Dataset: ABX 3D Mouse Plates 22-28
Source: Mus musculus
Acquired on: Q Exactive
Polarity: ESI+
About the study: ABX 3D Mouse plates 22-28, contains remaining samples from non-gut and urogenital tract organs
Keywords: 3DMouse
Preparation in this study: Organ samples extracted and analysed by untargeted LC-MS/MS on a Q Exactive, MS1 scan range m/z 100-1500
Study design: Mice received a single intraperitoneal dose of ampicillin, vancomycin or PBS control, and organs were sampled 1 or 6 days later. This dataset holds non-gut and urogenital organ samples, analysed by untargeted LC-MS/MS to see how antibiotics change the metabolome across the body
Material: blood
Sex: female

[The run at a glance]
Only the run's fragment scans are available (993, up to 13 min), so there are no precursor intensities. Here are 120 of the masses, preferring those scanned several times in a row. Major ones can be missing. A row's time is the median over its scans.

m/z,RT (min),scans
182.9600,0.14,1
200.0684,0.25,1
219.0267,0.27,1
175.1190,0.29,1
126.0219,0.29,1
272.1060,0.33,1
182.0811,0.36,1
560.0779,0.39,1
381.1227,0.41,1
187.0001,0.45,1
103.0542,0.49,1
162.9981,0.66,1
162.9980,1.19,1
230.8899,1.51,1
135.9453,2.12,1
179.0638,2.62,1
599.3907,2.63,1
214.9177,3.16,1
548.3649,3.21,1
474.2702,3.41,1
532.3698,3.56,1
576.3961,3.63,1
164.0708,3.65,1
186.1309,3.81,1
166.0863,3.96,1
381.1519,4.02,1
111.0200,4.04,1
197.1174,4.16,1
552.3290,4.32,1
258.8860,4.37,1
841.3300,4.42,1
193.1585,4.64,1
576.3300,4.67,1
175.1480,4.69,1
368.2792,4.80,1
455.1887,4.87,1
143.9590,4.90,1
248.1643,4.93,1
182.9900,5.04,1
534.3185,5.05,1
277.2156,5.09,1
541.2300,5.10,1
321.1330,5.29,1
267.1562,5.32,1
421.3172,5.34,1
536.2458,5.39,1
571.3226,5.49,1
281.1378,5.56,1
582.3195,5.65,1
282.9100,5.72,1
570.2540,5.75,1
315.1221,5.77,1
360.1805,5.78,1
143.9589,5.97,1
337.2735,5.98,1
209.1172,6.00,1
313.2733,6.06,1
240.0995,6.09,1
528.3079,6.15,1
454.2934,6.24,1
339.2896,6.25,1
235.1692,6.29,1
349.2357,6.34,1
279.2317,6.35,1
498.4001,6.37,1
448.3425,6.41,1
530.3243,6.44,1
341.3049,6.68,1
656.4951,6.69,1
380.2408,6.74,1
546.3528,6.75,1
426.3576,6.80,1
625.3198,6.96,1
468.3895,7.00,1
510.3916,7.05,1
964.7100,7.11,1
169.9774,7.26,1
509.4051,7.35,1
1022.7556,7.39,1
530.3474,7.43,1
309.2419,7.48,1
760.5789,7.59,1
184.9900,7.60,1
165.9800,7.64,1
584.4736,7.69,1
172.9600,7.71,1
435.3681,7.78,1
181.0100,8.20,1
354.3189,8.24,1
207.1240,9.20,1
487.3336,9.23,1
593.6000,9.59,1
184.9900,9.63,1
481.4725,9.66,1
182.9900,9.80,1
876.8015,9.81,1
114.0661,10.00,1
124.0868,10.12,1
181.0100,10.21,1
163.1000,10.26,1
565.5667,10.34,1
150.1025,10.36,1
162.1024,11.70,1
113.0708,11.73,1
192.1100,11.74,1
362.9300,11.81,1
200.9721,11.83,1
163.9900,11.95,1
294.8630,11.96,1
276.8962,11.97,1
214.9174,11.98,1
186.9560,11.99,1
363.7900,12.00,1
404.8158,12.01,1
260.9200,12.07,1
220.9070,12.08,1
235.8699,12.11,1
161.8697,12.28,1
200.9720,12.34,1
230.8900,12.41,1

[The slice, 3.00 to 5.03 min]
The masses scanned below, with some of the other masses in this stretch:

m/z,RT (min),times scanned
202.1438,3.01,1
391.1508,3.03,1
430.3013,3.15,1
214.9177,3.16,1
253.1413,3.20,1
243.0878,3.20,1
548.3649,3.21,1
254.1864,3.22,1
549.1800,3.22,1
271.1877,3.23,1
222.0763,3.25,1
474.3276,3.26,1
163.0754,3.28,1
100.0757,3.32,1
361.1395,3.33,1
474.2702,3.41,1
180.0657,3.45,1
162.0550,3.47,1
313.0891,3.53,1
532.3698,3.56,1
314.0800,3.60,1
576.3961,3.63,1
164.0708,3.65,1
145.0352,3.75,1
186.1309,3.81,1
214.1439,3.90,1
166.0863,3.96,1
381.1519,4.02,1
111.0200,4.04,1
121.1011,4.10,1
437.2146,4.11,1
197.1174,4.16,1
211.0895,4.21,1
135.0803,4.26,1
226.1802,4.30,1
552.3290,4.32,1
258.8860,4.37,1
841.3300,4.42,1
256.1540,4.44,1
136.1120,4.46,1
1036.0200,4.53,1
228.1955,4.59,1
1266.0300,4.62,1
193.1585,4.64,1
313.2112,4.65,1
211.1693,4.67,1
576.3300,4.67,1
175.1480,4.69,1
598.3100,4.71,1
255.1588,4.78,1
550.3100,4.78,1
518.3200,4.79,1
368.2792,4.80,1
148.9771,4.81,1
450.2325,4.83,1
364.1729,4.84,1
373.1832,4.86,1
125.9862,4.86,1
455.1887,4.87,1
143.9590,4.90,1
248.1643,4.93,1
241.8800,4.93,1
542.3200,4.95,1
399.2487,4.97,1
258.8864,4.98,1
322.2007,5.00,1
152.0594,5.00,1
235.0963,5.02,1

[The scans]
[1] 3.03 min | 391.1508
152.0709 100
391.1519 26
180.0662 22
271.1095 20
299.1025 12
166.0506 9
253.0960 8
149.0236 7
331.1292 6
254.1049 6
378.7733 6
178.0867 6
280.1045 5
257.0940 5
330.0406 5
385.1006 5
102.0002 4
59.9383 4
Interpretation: Low-mass fragments fit 152.0709 C8H10NO2+.

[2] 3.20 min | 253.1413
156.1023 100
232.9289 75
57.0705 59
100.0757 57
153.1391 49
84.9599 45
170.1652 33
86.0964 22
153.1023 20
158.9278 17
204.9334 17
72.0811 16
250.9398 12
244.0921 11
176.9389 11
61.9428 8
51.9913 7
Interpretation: Low-mass fragments fit 170.1652 C9H20N3+, 100.0757 C5H10NO+, 86.0964 C5H12N+, 72.0811 C4H10N+, 57.0705 C4H9+. Commonly read as 86.0964 (leucine or isoleucine immonium), though other structures fit.

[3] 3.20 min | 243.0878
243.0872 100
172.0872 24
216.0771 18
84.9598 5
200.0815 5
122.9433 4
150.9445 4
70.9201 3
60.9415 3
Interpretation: Likely lumichrome, Cc1cc2nc3[nH]c(=O)[nH]c(=O)c3nc2cc1C (C12H10N4O2, [M+H]+). (p = 0.90). Class: Pteridines and derivatives.
Structure candidates for C12H10N4O2 [M+H]+, most likely first: lumichrome, Cc1cc2nc3[nH]c(=O)[nH]c(=O)c3nc2cc1C 0.90; something else 0.10
Assigned peaks: m/z 172.0872 C10H10N3+ (C2HNO2 lost); m/z 200.0815 C11H10N3O+ (HNCO lost); m/z 216.0771 C11H10N3O2+ (HCN lost); m/z 243.0872 C12H11N4O2+ precursor

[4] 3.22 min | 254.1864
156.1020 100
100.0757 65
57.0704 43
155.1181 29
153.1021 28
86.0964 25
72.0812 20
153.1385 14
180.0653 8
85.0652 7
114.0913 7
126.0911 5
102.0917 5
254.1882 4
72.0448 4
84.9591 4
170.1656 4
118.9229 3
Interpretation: Tentative formulas, best first: C13H24N3O2+ 0.80. Under C13H24N3O2+: assigned ions: 156.1020 C8H14NO2+, 155.1181 C8H15N2O+, 153.1385 C9H17N2+, 153.1021 C8H13N2O+, 126.0911 C7H12NO+, 114.0913 C6H12NO+, 102.0917 C5H12NO+, 100.0757 C5H10NO+, 86.0964 C5H12N+, 85.0652 C5H9O+, 72.0812 C4H10N+, 57.0704 C4H9+.

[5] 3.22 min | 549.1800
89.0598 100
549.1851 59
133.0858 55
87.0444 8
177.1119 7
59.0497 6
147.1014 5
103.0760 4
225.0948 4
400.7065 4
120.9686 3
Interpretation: Low-mass fragments fit 133.0858 C6H13O3+, 89.0598 C4H9O2+, 87.0444 C4H7O2+, 59.0497 C3H7O+. Commonly read as 133.0858 (polyethylene glycol unit), 89.0598 (polyethylene glycol unit), though other structures fit. Tentative formulas, best first: C27H33O10S+ 0.08.

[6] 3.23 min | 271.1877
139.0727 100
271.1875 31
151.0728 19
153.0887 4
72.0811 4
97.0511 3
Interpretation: Unknown.

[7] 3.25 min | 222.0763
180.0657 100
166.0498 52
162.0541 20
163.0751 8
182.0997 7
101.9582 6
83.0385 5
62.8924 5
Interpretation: Best ion formula, uncertain: C11H12NO4+. (p = 0.85).
Assigned peaks: m/z 162.0541 C9H8NO2+ (C2H4O2 lost); m/z 163.0751 C10H11O2+ (CHNO2 lost); m/z 166.0498 C8H8NO3+ (C3H4O lost); m/z 180.0657 C9H10NO3+ (C2H2O lost)

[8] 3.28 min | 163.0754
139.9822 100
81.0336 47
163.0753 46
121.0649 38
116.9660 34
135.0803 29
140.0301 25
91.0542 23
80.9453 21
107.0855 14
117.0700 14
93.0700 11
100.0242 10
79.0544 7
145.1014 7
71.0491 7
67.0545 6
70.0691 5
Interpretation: The ion is C10H11O2+. This scan alone may not settle the call.

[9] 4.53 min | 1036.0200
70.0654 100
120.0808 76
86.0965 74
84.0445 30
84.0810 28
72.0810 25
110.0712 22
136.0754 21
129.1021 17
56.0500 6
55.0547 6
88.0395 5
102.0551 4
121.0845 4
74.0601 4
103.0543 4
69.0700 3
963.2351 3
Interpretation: Low-mass fragments fit 136.0754 C8H10NO+, 129.1021 C6H13N2O+, 120.0808 C8H10N+, 110.0712 C5H8N3+, 86.0965 C5H12N+, 84.0810 C5H10N+, 84.0445 C4H6NO+, 72.0810 C4H10N+, 70.0654 C4H8N+, 56.0500 C3H6N+, 55.0547 C4H7+. Commonly read as 136.0754 (tyrosine immonium), 120.0808 (phenylalanine immonium), 110.0712 (histidine immonium), though other structures fit.

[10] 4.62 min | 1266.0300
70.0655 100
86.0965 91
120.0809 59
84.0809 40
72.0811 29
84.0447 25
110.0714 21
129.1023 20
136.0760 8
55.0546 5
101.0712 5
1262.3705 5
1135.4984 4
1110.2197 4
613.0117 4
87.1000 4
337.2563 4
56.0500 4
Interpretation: Low-mass fragments fit 136.0760 C8H10NO+, 129.1023 C6H13N2O+, 120.0809 C8H10N+, 110.0714 C5H8N3+, 101.0712 C4H9N2O+, 86.0965 C5H12N+, 84.0809 C5H10N+, 84.0447 C4H6NO+, 72.0811 C4H10N+, 70.0655 C4H8N+, 55.0546 C4H7+. Commonly read as 120.0809 (phenylalanine immonium), 110.0714 (histidine immonium), 86.0965 (leucine or isoleucine immonium), though other structures fit.

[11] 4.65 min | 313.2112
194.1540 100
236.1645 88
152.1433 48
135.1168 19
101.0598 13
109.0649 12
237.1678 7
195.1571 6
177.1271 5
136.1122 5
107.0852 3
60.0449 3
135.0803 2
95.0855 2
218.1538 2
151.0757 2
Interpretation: Low-mass fragments fit 152.1433 C10H18N+, 135.1168 C10H15+, 109.0649 C7H9O+, 101.0598 C5H9O2+. Tentative formulas, best first: C16H29N2O4+ 0.22.

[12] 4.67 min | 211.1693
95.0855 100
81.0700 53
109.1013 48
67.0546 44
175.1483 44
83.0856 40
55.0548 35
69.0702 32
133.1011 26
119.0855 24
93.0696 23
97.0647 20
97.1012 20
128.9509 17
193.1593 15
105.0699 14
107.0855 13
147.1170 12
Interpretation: Likely the lipid FA 13:1;O (C13H24O3, [M+H-H2O]+). (p = 0.74).
Assigned peaks: m/z 55.0548 C4H7+; m/z 67.0546 C5H7+; m/z 69.0702 C5H9+; m/z 81.0700 C6H9+; m/z 83.0856 C6H11+; m/z 93.0696 C7H9+; m/z 95.0855 C7H11+; m/z 97.0647 C6H9O+; m/z 97.1012 C7H13+; m/z 105.0699 C8H9+; m/z 107.0855 C8H11+; m/z 109.1013 C8H13+; m/z 133.1011 C10H13+; m/z 147.1170 C11H15+; m/z 175.1483 C13H19+ (2 H2O lost); m/z 193.1593 C13H21O+ (H2O lost)

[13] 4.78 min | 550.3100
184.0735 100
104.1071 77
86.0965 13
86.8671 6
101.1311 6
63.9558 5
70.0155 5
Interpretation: Low-mass fragments fit 104.1071 C5H14NO+, 86.0965 C5H12N+. Commonly read as 104.1071 (choline), though other structures fit.

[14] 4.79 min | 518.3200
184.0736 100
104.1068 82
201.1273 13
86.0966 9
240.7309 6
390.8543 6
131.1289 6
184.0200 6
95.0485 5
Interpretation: Low-mass fragments fit 131.1289 C5H15N4+, 104.1068 C5H14NO+, 86.0966 C5H12N+. Commonly read as 104.1068 (choline), though other structures fit.

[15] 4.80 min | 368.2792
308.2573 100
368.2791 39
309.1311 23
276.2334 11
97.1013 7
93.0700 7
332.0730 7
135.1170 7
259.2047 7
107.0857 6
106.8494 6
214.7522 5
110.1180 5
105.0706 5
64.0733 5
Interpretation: The ion is C21H38NO4+.

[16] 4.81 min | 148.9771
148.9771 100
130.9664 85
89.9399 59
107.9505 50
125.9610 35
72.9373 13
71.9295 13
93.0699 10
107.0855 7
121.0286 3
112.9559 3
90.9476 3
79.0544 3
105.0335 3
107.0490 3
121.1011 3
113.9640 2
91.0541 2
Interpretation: Reads as iron adduct ion (FeC2H7NO3+). (p = 0.97)

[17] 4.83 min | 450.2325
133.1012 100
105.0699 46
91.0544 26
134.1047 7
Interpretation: Best ion formula, uncertain: C20H36NO10+. Another ion of the same compound would help confirm this. (p = 0.80).
Assigned peaks: m/z 91.0544 C7H7+; m/z 105.0699 C8H9+; m/z 133.1012 C10H13+

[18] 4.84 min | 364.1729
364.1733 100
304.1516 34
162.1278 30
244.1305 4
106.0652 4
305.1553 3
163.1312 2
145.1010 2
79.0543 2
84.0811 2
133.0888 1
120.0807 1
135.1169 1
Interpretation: Best ion formula, uncertain: C17H27NNaO6+. (p = 0.71).
Assigned peaks: m/z 79.0543 C6H7+; m/z 84.0811 C5H10N+; m/z 106.0652 C7H8N+; m/z 145.1010 C11H13+; m/z 162.1278 C11H16N+; m/z 244.1305 C13H19NNaO2+; m/z 304.1516 C15H23NNaO4+ (C2H4O2 lost); m/z 364.1733 C17H27NNaO6+ precursor

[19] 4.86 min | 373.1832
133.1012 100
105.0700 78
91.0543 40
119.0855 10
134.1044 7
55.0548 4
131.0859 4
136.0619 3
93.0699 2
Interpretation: Tentative formulas, best first: C16H30NaO8+ 0.59; C22H29O3S+ 0.35. Top candidate: [M+Na]+ of C16H30O8. Under C16H30NaO8+: assigned product ions: 133.1012 C10H13+, 119.0855 C9H11+, 105.0700 C8H9+, 91.0543 C7H7+.

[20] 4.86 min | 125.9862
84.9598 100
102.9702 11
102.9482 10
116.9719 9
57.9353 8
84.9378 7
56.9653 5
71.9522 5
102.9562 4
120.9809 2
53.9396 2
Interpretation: Reads as inorganic or metal-containing ion. (p = 0.80)

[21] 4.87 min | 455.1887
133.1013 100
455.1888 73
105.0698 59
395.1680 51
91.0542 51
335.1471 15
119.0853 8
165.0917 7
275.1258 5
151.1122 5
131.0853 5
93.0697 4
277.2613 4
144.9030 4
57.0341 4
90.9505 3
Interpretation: Ion C20H32NaO10+, likely [M+Na]+ of C20H32O10; structure open. (p = 0.74).
Assigned peaks: m/z 91.0542 C7H7+; m/z 93.0697 C7H9+; m/z 105.0698 C8H9+; m/z 119.0853 C9H11+; m/z 131.0853 C10H11+; m/z 133.1013 C10H13+; m/z 151.1122 C10H15O+; m/z 165.0917 C10H13O2+; m/z 275.1258 C14H20NaO4+; m/z 335.1471 C16H24NaO6+; m/z 395.1680 C18H28NaO8+ (C2H4O2 lost); m/z 455.1888 C20H32NaO10+ precursor

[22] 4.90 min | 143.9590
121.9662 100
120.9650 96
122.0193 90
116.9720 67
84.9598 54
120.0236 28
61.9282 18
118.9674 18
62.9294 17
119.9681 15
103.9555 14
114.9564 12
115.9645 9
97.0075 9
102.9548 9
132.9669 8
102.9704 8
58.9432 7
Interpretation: Reads as inorganic or metal-containing ion. (p = 0.80)

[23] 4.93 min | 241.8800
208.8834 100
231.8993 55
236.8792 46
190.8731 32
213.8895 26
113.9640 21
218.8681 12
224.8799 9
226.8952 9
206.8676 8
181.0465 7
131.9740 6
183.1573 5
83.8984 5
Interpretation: Reads as inorganic or metal-containing ion. (p = 0.80)

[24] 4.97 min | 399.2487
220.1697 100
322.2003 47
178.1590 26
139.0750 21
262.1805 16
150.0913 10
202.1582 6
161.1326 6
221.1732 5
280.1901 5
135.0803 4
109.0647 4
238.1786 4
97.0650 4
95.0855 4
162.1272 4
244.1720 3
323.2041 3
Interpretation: Ion C20H35N2O6+, likely [M+NH4]+ of C20H31NO6; structure open. Another ion of the same compound would help confirm this. (p = 0.85).
Assigned peaks: m/z 109.0647 C7H9O+; m/z 135.0803 C9H11O+; m/z 139.0750 C8H11O2+; m/z 150.0913 C9H12NO+; m/z 161.1326 C12H17+; m/z 178.1590 C12H20N+; m/z 202.1582 C14H20N+; m/z 220.1697 C14H22NO+; m/z 262.1805 C16H24NO2+; m/z 280.1901 C16H26NO3+; m/z 322.2003 C18H28NO4+ (C2H7NO2 lost)

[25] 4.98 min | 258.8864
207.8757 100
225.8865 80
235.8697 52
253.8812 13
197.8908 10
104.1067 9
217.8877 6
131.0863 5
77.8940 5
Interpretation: Reads as iron adduct ion (Fe2C4H5NO5+). (p = 0.76)

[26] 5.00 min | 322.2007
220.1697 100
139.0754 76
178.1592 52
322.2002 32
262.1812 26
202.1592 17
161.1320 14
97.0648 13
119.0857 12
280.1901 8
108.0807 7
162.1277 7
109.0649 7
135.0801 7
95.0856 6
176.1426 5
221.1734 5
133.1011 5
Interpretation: Best ion formula, uncertain: C18H28NO4+. (p = 0.89).
Assigned peaks: m/z 95.0856 C7H11+; m/z 97.0648 C6H9O+; m/z 108.0807 C7H10N+; m/z 109.0649 C7H9O+; m/z 119.0857 C9H11+; m/z 133.1011 C10H13+; m/z 135.0801 C9H11O+; m/z 139.0754 C8H11O2+; m/z 161.1320 C12H17+; m/z 162.1277 C11H16N+; m/z 176.1426 C12H18N+; m/z 178.1592 C12H20N+; m/z 202.1592 C14H20N+; m/z 220.1697 C14H22NO+; m/z 262.1812 C16H24NO2+ (C2H4O2 lost); m/z 280.1901 C16H26NO3+ (C2H2O lost); m/z 322.2002 C18H28NO4+ precursor

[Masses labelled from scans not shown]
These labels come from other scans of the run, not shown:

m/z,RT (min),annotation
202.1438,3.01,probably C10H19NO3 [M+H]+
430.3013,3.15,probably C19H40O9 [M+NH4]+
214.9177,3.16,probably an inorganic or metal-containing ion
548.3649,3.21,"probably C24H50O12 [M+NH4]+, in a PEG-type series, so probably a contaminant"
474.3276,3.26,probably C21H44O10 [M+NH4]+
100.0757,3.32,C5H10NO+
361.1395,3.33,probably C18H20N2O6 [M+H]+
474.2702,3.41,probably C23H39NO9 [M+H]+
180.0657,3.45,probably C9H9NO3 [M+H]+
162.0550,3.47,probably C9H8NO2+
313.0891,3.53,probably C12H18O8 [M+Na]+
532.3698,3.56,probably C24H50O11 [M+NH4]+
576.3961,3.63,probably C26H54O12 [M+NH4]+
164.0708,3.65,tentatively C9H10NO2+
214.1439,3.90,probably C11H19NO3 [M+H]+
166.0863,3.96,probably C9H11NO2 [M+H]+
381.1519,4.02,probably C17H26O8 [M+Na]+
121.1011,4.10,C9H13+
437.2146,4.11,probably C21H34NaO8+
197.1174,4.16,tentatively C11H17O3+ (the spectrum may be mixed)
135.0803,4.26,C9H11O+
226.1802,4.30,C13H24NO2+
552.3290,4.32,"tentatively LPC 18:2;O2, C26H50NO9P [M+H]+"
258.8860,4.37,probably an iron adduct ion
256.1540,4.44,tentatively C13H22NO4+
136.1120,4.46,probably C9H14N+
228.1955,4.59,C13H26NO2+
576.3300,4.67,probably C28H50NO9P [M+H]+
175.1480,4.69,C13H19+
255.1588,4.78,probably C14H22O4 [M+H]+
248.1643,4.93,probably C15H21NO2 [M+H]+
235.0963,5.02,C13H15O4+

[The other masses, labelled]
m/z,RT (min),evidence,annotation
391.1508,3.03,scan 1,unlabelled
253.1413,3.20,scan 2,unlabelled
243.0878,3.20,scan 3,"likely lumichrome, C12H10N4O2 [M+H]+"
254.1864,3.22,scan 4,unlabelled
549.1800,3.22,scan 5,unlabelled
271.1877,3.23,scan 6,unlabelled
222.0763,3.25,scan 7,tentatively C11H12NO4+
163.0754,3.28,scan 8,probably C10H11O2+
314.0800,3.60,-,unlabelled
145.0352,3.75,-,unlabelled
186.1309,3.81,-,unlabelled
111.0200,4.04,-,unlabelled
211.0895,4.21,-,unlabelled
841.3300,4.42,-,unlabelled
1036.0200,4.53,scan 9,unlabelled
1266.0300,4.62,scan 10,unlabelled
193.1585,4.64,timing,probably [M+H-2H2O]+ of the molecule that gives 211.1693 (likely FA 13:1;O)
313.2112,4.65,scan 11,unlabelled
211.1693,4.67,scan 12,"likely FA 13:1;O, C13H24O3 [M+H-H2O]+"
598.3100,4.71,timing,probably [M+Na]+ of the molecule that gives 576.3300 (C28H50NO9P)
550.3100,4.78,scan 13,unlabelled
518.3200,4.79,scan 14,unlabelled
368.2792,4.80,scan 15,probably C21H38NO4+
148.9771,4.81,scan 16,probably an iron adduct ion
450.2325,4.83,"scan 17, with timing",probably [M+NH4]+ of the molecule that gives 455.1887 (C20H32O10)
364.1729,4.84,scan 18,tentatively C17H27NNaO6+
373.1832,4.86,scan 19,unlabelled
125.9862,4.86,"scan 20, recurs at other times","probably an inorganic or metal-containing ion (perhaps background, or a peak's tail)"
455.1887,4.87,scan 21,probably C20H32O10 [M+Na]+
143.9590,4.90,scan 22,probably an inorganic or metal-containing ion
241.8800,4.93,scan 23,probably an inorganic or metal-containing ion
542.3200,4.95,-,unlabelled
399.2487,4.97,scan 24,probably C20H31NO6 [M+NH4]+
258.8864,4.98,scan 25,probably an iron adduct ion
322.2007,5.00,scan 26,tentatively C18H28NO4+
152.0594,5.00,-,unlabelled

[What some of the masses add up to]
- At 4.67 min, 2 masses probably come from one molecule, likely FA 13:1;O (C13H24O3): 211.1693 [M+H-H2O]+ and 193.1585 [M+H-2H2O]+.
- At 4.67 min, 2 masses probably come from one molecule, C28H50NO9P: 576.3300 [M+H]+ and 598.3100 [M+Na]+.
- At 4.87 min, 2 masses probably come from one molecule, C20H32O10: 455.1887 [M+Na]+ and 450.2325 [M+NH4]+.